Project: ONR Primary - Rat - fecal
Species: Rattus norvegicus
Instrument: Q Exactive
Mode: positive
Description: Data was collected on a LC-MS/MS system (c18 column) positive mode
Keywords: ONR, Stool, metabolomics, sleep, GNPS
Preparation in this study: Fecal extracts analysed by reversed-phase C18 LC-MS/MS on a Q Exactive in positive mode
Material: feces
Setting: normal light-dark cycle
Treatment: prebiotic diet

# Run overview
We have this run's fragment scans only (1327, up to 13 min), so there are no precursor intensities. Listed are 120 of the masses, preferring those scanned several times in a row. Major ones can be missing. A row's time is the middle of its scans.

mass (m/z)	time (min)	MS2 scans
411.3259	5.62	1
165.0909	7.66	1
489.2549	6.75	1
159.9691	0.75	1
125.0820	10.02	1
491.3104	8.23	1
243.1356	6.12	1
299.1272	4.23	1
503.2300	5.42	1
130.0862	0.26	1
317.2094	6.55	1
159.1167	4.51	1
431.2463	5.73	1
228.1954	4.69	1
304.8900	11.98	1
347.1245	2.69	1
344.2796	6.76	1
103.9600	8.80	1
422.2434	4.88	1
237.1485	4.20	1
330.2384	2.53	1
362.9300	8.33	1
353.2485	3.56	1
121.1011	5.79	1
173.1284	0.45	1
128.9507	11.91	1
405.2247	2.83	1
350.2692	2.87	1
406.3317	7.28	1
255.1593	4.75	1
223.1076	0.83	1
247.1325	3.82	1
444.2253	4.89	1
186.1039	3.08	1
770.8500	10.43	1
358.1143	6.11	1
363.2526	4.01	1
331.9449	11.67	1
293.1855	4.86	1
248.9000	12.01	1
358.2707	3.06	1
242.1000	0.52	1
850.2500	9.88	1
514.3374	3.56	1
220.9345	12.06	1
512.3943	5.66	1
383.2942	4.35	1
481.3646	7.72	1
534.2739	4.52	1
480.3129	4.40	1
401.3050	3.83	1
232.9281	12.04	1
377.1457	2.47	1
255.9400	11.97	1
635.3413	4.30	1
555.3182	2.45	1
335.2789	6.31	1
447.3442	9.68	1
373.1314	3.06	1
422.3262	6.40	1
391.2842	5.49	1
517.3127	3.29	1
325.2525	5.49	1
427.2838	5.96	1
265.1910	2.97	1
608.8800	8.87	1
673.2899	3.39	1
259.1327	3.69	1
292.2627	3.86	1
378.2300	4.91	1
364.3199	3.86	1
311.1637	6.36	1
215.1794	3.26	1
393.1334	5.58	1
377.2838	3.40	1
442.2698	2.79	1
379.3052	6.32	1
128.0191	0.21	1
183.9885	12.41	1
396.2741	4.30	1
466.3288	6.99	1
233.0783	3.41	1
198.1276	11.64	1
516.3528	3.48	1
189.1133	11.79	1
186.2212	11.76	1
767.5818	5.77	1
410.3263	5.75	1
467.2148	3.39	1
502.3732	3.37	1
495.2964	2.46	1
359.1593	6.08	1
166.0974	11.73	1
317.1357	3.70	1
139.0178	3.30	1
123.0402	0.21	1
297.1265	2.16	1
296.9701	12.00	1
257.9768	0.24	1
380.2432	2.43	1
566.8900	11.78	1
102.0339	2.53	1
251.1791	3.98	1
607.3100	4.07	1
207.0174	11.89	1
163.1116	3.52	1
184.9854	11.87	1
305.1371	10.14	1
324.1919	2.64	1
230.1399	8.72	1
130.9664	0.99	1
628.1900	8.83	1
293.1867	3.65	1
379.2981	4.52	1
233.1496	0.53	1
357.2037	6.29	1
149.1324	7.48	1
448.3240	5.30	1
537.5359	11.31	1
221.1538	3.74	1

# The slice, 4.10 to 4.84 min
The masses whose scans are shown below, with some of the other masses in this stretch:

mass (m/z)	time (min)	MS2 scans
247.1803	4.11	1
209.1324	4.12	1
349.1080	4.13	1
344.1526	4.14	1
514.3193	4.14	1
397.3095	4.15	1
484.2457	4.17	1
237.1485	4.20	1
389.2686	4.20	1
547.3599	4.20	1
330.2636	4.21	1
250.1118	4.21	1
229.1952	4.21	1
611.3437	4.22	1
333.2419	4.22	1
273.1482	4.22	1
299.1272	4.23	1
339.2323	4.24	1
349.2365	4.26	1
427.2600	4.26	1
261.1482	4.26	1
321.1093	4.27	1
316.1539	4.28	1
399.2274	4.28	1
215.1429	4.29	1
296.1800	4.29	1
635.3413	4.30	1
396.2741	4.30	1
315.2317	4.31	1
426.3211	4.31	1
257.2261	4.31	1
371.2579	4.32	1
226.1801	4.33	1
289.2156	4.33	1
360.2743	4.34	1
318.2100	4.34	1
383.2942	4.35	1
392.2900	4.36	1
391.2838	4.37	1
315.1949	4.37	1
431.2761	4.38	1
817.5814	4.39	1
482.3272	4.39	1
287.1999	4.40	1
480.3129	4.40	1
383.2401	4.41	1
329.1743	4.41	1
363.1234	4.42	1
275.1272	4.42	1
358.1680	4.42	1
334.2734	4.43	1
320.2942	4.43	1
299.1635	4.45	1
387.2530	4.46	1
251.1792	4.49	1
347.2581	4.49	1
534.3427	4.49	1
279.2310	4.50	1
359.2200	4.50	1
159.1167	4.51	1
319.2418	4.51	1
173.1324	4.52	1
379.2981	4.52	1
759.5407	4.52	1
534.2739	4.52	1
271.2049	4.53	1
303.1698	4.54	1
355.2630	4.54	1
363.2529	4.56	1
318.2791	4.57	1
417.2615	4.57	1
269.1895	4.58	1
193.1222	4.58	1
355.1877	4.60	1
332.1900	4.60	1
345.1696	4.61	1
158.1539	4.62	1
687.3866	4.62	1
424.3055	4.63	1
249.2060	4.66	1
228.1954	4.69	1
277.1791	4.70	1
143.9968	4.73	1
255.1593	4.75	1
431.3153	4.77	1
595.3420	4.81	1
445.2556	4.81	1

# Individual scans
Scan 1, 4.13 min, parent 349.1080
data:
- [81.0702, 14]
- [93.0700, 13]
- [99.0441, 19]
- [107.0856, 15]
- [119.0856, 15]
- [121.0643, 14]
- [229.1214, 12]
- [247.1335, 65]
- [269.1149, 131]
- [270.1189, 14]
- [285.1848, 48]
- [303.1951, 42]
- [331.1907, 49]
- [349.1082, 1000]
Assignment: Fragments: 269.1149 C15H18NaO3+, 247.1335 C15H19O3+, 107.0856 C8H11+, 99.0441 C5H7O2+. Ion C16H22NaO5S+, likely [M+Na]+ of C16H22O5S; structure open.

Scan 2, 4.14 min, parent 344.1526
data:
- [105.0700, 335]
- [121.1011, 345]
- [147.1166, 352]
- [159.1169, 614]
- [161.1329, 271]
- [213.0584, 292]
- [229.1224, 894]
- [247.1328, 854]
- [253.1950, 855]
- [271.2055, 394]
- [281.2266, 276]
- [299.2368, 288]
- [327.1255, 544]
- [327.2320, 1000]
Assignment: Elutes with scan 1, and the two masses fit one molecule, C16H22O5S, as [M+Na]+ there and [M+NH4]+ here. That would make the ion C16H26NO5S+.

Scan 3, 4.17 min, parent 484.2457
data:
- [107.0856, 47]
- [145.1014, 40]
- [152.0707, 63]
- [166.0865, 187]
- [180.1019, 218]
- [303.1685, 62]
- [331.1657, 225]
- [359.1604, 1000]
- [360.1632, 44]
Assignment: Ion C26H34N3O6+, likely [M+H]+ of C26H33N3O6; structure open. Class: Tetrapyrroles and derivatives.

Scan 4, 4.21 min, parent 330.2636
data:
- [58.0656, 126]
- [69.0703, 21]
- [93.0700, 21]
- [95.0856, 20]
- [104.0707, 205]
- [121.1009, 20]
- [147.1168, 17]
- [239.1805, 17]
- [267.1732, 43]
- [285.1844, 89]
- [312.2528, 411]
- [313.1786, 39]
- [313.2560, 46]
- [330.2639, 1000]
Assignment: Ion formula C18H36NO4+; adduct and structure open.
Possible structures for C18H35NO4 [M+H]+ (probability):
C[N+](C)(CCCCCCCCCCCCCC(=O)O)CC(=O)[O-] (in silico): 0.12
other: 0.88

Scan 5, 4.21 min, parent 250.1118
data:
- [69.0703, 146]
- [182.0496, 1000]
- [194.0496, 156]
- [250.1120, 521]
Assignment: Losses from the precursor: C4H8 to 194.0496, C5H8 to 182.0496. Assigned product ions: 194.0496 C7H8N5S+, 182.0496 C6H8N5S+, 69.0703 C5H9+. [M+H]+ of C11H15N5S; best candidate, uncertain: N-(3-methylbut-2-enyl)-2-methylsulfanyl-7H-purin-6-amine, CSc1nc(NCC=C(C)C)c2[nH]cnc2n1.
Possible structures for C11H15N5S [M+H]+ (probability):
N-(3-methylbut-2-enyl)-2-methylsulfanyl-7H-purin-6-amine, CSc1nc(NCC=C(C)C)c2[nH]cnc2n1: 0.61
other: 0.39

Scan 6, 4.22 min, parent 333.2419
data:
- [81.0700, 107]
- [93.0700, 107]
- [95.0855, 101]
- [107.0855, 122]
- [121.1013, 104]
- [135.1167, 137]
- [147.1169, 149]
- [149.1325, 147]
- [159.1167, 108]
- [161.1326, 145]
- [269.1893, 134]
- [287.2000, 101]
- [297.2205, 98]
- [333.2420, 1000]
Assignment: Ion C21H33O3+, likely [M+H]+ of C21H32O3; structure open.
Possible structures for C21H32O3 [M+H]+ (probability):
CC12CCC3C(CCC4CC(O)CCC43C)C1CC=C2C(=O)CO (in silico): 0.10
Alfaxalone, CC(=O)C1CCC2C3CCC4CC(O)CCC4(C)C3C(=O)CC12C: 0.07
CC(=O)C1=CC(O)C2C3CCC4CC(O)CCC4(C)C3CCC12C: 0.06
CC(=O)C1CC2C3CCC4CC(O)CCC4(C)C3CCC2(C)C1=O: 0.04
CC(=O)C12OC1CC1C3CCC4CC(O)CCC4(C)C3CCC12C: 0.03
other: 0.70

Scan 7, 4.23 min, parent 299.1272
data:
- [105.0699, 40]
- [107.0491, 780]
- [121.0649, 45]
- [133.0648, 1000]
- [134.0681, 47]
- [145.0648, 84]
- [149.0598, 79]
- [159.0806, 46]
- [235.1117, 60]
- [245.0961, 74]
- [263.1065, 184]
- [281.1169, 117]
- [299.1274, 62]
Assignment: Assigned product ions: 133.0648 C9H9O+, 107.0491 C7H7O+. Level 2: Enterolactone | C18H18O4 | [M+H]+ | O=C1OCC(Cc2cccc(O)c2)C1Cc1cccc(O)c1

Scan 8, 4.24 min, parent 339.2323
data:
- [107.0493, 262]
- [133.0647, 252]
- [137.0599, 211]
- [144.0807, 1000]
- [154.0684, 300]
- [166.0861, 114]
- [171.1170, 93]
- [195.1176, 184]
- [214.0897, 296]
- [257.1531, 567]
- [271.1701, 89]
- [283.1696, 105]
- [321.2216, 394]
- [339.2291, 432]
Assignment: Losses from the precursor: H2O to 321.2216, C4H8 to 283.1696. Tentative composition C23H31O2+. A better scan would help confirm this.

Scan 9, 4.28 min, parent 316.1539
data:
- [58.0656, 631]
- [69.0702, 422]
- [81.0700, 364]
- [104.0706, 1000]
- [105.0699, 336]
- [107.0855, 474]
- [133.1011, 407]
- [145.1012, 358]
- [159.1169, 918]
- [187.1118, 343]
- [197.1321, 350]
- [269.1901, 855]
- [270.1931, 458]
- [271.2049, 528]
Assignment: Elutes with scan 7, and the two masses fit one molecule, C18H18O4, as [M+H]+ there and [M+NH4]+ here. So this ion is probably C18H22NO4+.

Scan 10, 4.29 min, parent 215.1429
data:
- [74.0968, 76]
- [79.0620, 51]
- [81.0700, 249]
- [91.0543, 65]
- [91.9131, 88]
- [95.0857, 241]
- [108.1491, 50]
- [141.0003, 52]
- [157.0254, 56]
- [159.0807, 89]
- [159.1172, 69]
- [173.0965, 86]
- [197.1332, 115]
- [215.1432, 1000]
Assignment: Peaks explained: 197.1332 C15H17+, 173.0965 C12H13O+, 159.1172 C12H15+, 159.0807 C11H11O+, 95.0857 C7H11+, 81.0700 C6H9+. Ion formula C15H19O+; adduct and structure open.
Possible structures for C15H20O2 [M+H-H2O]+ (probability):
alpha-Cyclocostunolide, C=C1C(=O)OC2C1CCC1(C)CCC=C(C)C21: 0.08
Alloalantolactone, C=C1C(=O)OC2CC3(C)CCCC(C)=C3CC12: 0.03
other: 0.89

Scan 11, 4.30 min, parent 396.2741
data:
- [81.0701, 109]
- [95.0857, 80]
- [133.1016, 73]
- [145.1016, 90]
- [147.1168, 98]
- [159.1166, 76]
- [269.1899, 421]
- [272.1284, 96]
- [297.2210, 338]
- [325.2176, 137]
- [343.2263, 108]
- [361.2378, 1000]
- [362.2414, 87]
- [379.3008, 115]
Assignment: Ion C22H38NO5+, likely [M+NH4]+ of C22H34O5; structure open.

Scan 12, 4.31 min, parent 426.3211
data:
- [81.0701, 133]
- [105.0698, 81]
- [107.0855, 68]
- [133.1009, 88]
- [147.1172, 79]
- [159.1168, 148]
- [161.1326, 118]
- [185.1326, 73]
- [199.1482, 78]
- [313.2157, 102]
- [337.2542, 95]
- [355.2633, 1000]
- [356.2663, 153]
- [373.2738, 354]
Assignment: Likely Muricholic acid, CC(CCC(=O)O)C1CCC2C3C(O)C(O)C4CC(O)CCC4(C)C3CCC12C (C24H40O5, [M+NH4]+). Class: Steroids and steroid derivatives.
Possible structures for C24H40O5 [M+NH4]+ (probability):
Muricholic acid, CC(CCC(=O)O)C1CCC2C3C(O)C(O)C4CC(O)CCC4(C)C3CCC12C: 0.72
CC(CCC(=O)O)C1CCC2C3C(O)CC4CC(O)CCC4(C)C3C(O)CC12C: 0.05
other: 0.23

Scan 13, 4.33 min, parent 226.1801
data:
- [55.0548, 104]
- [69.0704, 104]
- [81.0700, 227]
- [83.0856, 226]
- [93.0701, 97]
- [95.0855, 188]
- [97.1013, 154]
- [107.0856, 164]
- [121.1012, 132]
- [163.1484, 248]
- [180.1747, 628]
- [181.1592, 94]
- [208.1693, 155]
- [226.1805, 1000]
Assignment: Assigned ions: 180.1747 C12H22N+, 163.1484 C12H19+, 83.0856 C6H11+, 81.0700 C6H9+. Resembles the [M+H-H2O]+ spectrum of FA 13:1;O2 (m/z 227.1642); the precursor differs by +HN -O. Ion formula C13H24NO2+. Likely change: O replaced by NH (such as acid to amide). The link is tentative.

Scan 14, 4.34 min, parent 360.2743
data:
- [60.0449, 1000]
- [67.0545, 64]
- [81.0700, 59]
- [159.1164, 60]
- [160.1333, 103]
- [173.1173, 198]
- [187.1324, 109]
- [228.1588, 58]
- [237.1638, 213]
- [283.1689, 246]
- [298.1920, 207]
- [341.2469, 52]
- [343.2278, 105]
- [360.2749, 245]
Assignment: Tentative composition C19H38NO5+.
Possible structures for C19H37NO5 [M+H]+ (probability):
[(2S)-2-amino-3-hydroxypropanoyl] 16-hydroxyhexadecanoate, NC(CO)C(=O)OC(=O)CCCCCCCCCCCCCCCO: 0.13
2-amino-3-hydroxy-2-(hydroxymethyl)-12-oxooctadecanoic acid, CCCCCCC(=O)CCCCCCCCC(O)C(N)(CO)C(=O)O: 0.06
other: 0.81

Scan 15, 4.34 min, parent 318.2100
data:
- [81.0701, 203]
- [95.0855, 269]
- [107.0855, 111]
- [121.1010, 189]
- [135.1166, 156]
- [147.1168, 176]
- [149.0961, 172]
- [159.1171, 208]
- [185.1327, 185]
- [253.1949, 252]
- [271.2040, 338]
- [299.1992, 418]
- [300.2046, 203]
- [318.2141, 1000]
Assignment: Low-mass fragments fit 107.0855 C8H11+, 95.0855 C7H11+, 81.0701 C6H9+.

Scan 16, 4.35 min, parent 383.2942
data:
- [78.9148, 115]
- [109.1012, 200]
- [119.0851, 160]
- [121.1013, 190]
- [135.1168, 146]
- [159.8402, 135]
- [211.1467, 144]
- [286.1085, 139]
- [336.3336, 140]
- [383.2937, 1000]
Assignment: Ion formula C26H39O2+; adduct and structure open.
Possible structures for C26H38O2 [M+H]+ (probability):
CC(C)C(C)C=CC(C)C1CCC2C(OC(=O)c3ccccc3)CCCC12C: 0.15
CC(C)=CCCC(C)=CCCC(C)=CCCC(C)=CCCC(=O)c1ccoc1: 0.04
C=C1CCCC(C)(C)C1C=CC(=O)CCC(=O)C=CC1C(C)=CCCC1(C)C: 0.04
other: 0.77

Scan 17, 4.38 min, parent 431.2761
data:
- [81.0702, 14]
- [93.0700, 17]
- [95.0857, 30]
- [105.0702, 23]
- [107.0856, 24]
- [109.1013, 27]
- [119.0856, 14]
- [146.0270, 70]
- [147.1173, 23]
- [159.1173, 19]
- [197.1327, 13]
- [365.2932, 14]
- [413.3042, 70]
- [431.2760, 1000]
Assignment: Comes out with scan 12, and together they fit one molecule, C24H40O5, as [M+NH4]+ there and [M+Na]+ here. So this ion is probably C24H40NaO5+.

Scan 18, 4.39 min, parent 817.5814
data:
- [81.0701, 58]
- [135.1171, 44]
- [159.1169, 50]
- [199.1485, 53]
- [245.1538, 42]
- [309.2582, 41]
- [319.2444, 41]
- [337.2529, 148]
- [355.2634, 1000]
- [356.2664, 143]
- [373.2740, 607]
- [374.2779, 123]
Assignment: Appears at about the same time as scan 12, and together they fit one molecule, C24H40O5, as [M+NH4]+ there and [2M+H]+ here. The ion is then C48H81O10+.

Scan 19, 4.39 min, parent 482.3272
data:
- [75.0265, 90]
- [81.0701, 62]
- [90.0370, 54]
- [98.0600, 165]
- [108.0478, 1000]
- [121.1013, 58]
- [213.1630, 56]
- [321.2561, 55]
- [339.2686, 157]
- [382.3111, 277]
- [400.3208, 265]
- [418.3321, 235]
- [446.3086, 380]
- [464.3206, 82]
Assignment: Fragment formulas: 446.3086 C27H44NO2S+, 108.0478 C3H10NOS+. Ion C27H48NO4S+, likely [M+H]+ of C27H47NO4S; structure open.
Possible structures for C27H47NO4S [M+H]+ (probability):
CC(CCC(=O)NCCS(C)=O)C1CCC2C3C(O)CC4CC(O)CCC4(C)C3CCC12C: 0.27
CC(CCC(=O)NCCS(C)=O)C1CCC2C3CCC4CC(O)CCC4(C)C3CC(O)C12C: 0.11
CC(CCC(=O)NCCS(C)=O)C1CCC2C3CC(O)C4CC(O)CCC4(C)C3CCC12C (in silico): 0.06
other: 0.56

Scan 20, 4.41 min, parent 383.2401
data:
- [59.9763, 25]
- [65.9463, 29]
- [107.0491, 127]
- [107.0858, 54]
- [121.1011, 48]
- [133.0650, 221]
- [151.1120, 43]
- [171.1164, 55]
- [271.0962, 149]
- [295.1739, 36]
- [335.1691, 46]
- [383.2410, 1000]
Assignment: Low-mass fragments fit 171.1164 C13H15+, 151.1120 C10H15O+, 121.1011 C9H13+, 107.0858 C8H11+, 107.0491 C7H7O+.

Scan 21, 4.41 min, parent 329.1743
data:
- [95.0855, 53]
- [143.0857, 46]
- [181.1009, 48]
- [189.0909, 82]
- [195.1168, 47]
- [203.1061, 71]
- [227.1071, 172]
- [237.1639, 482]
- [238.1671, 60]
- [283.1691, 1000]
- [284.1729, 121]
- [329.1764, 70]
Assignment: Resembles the [M+H]+ spectrum of Gibberellin A12 (C=C1CC23CC1CCC2C1(C)CCCC(C)(C(=O)O)C1C3C(=O)O, m/z 333.2060); the precursor differs by -H4. Likely C20H24O4, observed as [M+H]+. The link is tentative.

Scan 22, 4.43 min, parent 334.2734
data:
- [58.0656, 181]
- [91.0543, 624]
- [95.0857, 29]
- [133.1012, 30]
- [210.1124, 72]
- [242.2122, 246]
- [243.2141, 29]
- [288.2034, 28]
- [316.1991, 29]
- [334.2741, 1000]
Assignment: Assigned ions: 242.2122 C14H28NO2+, 91.0543 C7H7+, 58.0656 C3H8N+. Ion C21H36NO2+, likely [M]+ of C21H36NO2; structure open. Class: Benzene and substituted derivatives.
Possible structures for C21H36NO2 [M]+ (probability):
C[N+](C)(CCCCCCCCCCCC(=O)O)Cc1ccccc1 (in silico): 0.20
other: 0.80

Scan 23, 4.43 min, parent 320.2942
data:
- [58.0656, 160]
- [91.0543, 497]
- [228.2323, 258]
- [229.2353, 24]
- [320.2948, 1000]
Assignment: Ion C21H38NO+, likely [M]+ of C21H38NO; structure open.
Possible structures for C21H38NO [M]+ (probability):
benzyl-(12-hydroxydodecyl)-dimethylazanium, C[N+](C)(CCCCCCCCCCCCO)Cc1ccccc1: 0.48
benzyl-(2-hydroxydodecyl)-dimethylazanium, CCCCCCCCCCC(O)C[N+](C)(C)Cc1ccccc1: 0.12
benzyl-(11-hydroxydodecyl)-dimethylazanium, CC(O)CCCCCCCCCC[N+](C)(C)Cc1ccccc1: 0.10
other: 0.30

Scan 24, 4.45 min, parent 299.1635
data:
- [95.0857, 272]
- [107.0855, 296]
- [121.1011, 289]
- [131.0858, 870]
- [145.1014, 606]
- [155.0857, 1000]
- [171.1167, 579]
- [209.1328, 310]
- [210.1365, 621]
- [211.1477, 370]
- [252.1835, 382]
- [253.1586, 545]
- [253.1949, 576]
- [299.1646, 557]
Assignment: Peaks explained: 171.1167 C13H15+, 155.0857 C12H11+, 145.1014 C11H13+, 131.0858 C10H11+. Ion formula C19H23O3+; adduct and structure open.
Possible structures for C19H22O3 [M+H]+ (probability):
CC(=O)c1ccc2c(c1)C1C(=O)OCC3(C)CCCC2(C)C13: 0.07
CC(C)c1ccc2c(c1)C(=O)CC1C3(C)CCCC21OC3=O: 0.04
other: 0.89

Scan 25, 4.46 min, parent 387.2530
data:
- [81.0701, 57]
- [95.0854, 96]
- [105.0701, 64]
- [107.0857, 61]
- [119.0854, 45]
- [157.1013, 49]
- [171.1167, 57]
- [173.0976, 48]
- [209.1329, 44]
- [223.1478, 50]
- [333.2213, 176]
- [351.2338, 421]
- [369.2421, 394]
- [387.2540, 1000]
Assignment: Losses from the precursor: H2O to 369.2421, 3 H2O to 333.2213. Ion formula C24H35O4+; adduct and structure open.

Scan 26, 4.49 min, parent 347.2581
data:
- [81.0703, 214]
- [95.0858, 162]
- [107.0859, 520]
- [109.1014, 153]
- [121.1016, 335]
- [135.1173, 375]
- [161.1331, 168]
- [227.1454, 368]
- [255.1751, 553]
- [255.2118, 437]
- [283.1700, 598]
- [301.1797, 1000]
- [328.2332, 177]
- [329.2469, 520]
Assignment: Losses from the precursor: H2O to 329.2469. Tentative composition C22H35O3+.

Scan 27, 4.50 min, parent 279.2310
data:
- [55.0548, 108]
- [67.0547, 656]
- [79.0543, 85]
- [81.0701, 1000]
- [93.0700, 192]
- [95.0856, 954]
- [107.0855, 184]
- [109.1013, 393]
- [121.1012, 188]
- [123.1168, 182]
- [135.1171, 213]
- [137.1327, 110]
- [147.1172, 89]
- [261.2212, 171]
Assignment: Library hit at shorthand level: FA 18:3 | C18H30O2 | [M+H]+.

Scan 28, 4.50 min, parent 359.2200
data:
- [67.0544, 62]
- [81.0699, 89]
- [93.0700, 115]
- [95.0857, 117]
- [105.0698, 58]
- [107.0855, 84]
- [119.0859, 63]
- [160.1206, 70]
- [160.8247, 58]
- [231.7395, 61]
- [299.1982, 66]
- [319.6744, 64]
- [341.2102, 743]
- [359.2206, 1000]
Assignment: Losses from the precursor: H2O to 341.2102. Ion C20H32NaO4+, likely [M+Na]+ of C20H32O4; structure open. A better scan would help confirm this.
Possible structures for C20H32O4 [M+Na]+ (probability):
CC(C)=CCCC(=CCCC(C)=CCCC(=CCO)CO)C(=O)O: 0.28
other: 0.72

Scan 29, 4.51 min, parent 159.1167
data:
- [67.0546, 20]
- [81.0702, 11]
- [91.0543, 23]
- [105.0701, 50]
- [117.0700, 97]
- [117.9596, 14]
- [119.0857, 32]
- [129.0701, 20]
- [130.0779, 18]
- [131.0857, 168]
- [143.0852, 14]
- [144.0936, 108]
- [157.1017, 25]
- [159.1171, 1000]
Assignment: Assigned product ions: 131.0857 C10H11+, 117.0700 C9H9+. Ion formula C12H15+; adduct and structure open.

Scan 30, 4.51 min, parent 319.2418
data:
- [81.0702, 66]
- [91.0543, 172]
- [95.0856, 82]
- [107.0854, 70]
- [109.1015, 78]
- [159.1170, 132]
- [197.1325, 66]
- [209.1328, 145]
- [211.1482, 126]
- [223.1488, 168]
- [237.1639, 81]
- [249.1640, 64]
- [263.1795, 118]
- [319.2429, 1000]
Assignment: Ion formula C24H31+; adduct and structure open.

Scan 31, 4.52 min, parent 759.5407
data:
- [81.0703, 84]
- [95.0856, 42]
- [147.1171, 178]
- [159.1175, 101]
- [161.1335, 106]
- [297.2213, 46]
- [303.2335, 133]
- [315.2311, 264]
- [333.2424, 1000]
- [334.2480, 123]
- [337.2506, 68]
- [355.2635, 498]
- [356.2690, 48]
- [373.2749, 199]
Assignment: Low-mass fragments fit 159.1175 C12H15+, 147.1171 C11H15+, 81.0703 C6H9+.

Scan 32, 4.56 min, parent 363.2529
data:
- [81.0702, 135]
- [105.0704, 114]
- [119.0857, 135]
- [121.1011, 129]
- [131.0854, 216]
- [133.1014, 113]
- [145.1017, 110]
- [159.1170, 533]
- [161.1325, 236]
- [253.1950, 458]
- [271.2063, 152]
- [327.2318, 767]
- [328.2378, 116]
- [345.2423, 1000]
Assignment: Ion formula C22H35O4+; adduct and structure open.

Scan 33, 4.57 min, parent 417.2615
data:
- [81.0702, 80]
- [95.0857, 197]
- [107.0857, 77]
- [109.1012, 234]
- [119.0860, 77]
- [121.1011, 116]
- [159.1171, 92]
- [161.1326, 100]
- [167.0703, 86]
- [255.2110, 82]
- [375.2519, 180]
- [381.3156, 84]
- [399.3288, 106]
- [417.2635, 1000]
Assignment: Losses from the precursor: C2H2O to 375.2519. Ion formula C25H37O5+; adduct and structure open. A better scan would help confirm this.
Possible structures for C25H36O5 [M+H]+ (probability):
Pregnenolone succinate, CC(=O)C1CCC2C3CC=C4CC(OC(=O)CCC(=O)O)CCC4(C)C3CCC12C: 0.16
other: 0.84

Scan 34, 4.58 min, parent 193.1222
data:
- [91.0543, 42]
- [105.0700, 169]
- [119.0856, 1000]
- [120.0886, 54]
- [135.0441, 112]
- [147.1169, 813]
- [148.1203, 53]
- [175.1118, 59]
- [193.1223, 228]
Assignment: Level 3: related to the [M+H-H2O]+ ion of Methyl jasmonate, CCC=CCC1C(=O)CCC1CC(=O)OC, with -CH2 (-14.0157 Da). Ion formula C12H17O2+. The scaffold is a hypothesis.

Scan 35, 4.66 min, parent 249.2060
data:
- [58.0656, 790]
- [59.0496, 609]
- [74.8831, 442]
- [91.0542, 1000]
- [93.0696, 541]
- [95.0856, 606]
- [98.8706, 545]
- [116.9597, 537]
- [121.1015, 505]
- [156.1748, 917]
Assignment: Ion C13H29O4+, likely [M+H]+ of C13H28O4; structure open. Class: Organooxygen compounds. A better scan would help confirm this.
Possible structures for C13H28O4 [M+H]+ (probability):
Tri(propylene glycol) butyl ether, CCCCOCC(C)OCC(C)OCC(C)O: 0.10
2-[2-(2-butoxypropoxy)propoxy]propan-1-ol, CCCCOC(C)COC(C)COC(C)CO: 0.03
3-[3-(3-butoxypropoxy)propoxy]propan-1-ol, CCCCOCCCOCCCOCCCO: 0.03
other: 0.84

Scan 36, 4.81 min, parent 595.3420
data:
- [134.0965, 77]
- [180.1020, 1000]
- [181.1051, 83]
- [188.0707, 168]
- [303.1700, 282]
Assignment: Low-mass fragments fit 134.0965 C9H12N+.

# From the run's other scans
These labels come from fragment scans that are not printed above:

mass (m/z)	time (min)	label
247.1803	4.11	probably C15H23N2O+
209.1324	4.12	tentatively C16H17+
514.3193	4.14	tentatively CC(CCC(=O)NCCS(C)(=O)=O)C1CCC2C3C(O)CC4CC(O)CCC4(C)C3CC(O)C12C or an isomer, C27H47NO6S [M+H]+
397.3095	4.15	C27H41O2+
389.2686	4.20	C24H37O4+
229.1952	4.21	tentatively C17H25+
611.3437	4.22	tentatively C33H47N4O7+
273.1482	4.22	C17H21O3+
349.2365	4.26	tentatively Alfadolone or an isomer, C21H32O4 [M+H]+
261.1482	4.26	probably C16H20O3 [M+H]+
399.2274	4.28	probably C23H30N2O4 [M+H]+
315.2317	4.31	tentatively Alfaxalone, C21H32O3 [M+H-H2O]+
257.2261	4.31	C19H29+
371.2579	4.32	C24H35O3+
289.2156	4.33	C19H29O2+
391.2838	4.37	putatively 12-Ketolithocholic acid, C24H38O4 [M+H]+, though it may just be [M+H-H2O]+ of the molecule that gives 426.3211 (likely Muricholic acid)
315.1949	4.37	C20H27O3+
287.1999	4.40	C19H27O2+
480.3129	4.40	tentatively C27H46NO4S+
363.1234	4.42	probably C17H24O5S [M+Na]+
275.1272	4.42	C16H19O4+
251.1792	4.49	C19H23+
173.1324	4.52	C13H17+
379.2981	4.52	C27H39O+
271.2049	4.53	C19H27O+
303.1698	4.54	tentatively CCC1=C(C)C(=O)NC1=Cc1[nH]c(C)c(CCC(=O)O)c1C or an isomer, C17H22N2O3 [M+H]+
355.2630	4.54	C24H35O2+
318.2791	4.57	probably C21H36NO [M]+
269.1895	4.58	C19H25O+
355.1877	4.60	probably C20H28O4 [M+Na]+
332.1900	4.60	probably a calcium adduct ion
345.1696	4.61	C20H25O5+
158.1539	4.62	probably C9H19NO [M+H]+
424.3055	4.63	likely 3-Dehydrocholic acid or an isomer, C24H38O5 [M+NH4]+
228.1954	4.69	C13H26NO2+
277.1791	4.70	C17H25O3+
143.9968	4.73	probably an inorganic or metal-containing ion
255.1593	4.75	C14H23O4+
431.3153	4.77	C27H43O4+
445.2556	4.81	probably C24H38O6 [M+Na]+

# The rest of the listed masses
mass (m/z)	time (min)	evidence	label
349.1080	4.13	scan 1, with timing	probably [M+Na]+ of the molecule that gives 344.1526 (C16H22O5S)
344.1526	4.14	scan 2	probably C16H22O5S [M+NH4]+
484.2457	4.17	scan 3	probably C26H33N3O6 [M+H]+
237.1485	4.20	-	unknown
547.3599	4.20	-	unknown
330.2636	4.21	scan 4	C18H36NO4+
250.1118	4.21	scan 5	tentatively N-(3-methylbut-2-enyl)-2-methylsulfanyl-7H-purin-6-amine, C11H15N5S [M+H]+
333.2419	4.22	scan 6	probably C21H32O3 [M+H]+
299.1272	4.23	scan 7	putatively Enterolactone, C18H18O4 [M+H]+
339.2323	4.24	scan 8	tentatively C23H31O2+
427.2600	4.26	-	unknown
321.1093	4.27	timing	probably [M+Na]+ of the molecule that gives 299.1272 (putatively Enterolactone)
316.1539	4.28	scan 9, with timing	probably [M+NH4]+ of the molecule that gives 299.1272 (putatively Enterolactone)
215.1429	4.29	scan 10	C15H19O+
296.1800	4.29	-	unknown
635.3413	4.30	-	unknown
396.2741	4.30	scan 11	probably C22H34O5 [M+NH4]+
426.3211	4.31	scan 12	likely Muricholic acid, C24H40O5 [M+NH4]+
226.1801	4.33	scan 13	C13H24NO2+
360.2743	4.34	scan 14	tentatively C19H38NO5+
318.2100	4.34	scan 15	unknown
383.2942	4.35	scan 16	C26H39O2+
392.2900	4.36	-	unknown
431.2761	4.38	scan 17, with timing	probably [M+Na]+ of the molecule that gives 426.3211 (likely Muricholic acid)
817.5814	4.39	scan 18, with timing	probably [2M+H]+ of the molecule that gives 426.3211 (likely Muricholic acid)
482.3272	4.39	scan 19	probably C27H47NO4S [M+H]+
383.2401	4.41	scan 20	unknown
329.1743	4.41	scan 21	probably C20H24O4 [M+H]+
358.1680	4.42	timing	probably [M+NH4]+ of the molecule that gives 363.1234 (C17H24O5S)
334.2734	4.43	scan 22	probably C21H36NO2 [M]+
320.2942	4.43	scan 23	probably C21H38NO [M]+
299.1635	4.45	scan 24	C19H23O3+
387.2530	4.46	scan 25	C24H35O4+
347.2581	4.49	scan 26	tentatively C22H35O3+
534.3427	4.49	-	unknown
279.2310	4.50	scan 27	putatively FA 18:3, C18H30O2 [M+H]+
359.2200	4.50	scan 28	probably C20H32O4 [M+Na]+
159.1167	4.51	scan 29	C12H15+
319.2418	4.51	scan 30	C24H31+
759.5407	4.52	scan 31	unknown
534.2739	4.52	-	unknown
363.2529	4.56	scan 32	C22H35O4+
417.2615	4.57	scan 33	probably C25H37O5+
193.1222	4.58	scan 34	C12H17O2+
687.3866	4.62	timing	probably [2M+Na]+ of the molecule that gives 355.1877 (C20H28O4)
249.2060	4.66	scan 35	probably C13H28O4 [M+H]+
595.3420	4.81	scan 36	unknown

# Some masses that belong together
- At 4.14 min, 2 masses probably come from one molecule, C16H22O5S: 344.1526 [M+NH4]+ and 349.1080 [M+Na]+.
- At 4.23 min, 3 masses probably come from one molecule, putatively Enterolactone (C18H18O4): 299.1272 [M+H]+, 321.1093 [M+Na]+ and 316.1539 [M+NH4]+.
- At 4.31 min, 3 masses probably come from one molecule, likely Muricholic acid (C24H40O5): 426.3211 [M+NH4]+, 431.2761 [M+Na]+ and 817.5814 [2M+H]+.
- At 4.42 min, 2 masses probably come from one molecule, C17H24O5S: 363.1234 [M+Na]+ and 358.1680 [M+NH4]+.
- At 4.60 min, 2 masses probably come from one molecule, C20H28O4: 355.1877 [M+Na]+ and 687.3866 [2M+Na]+.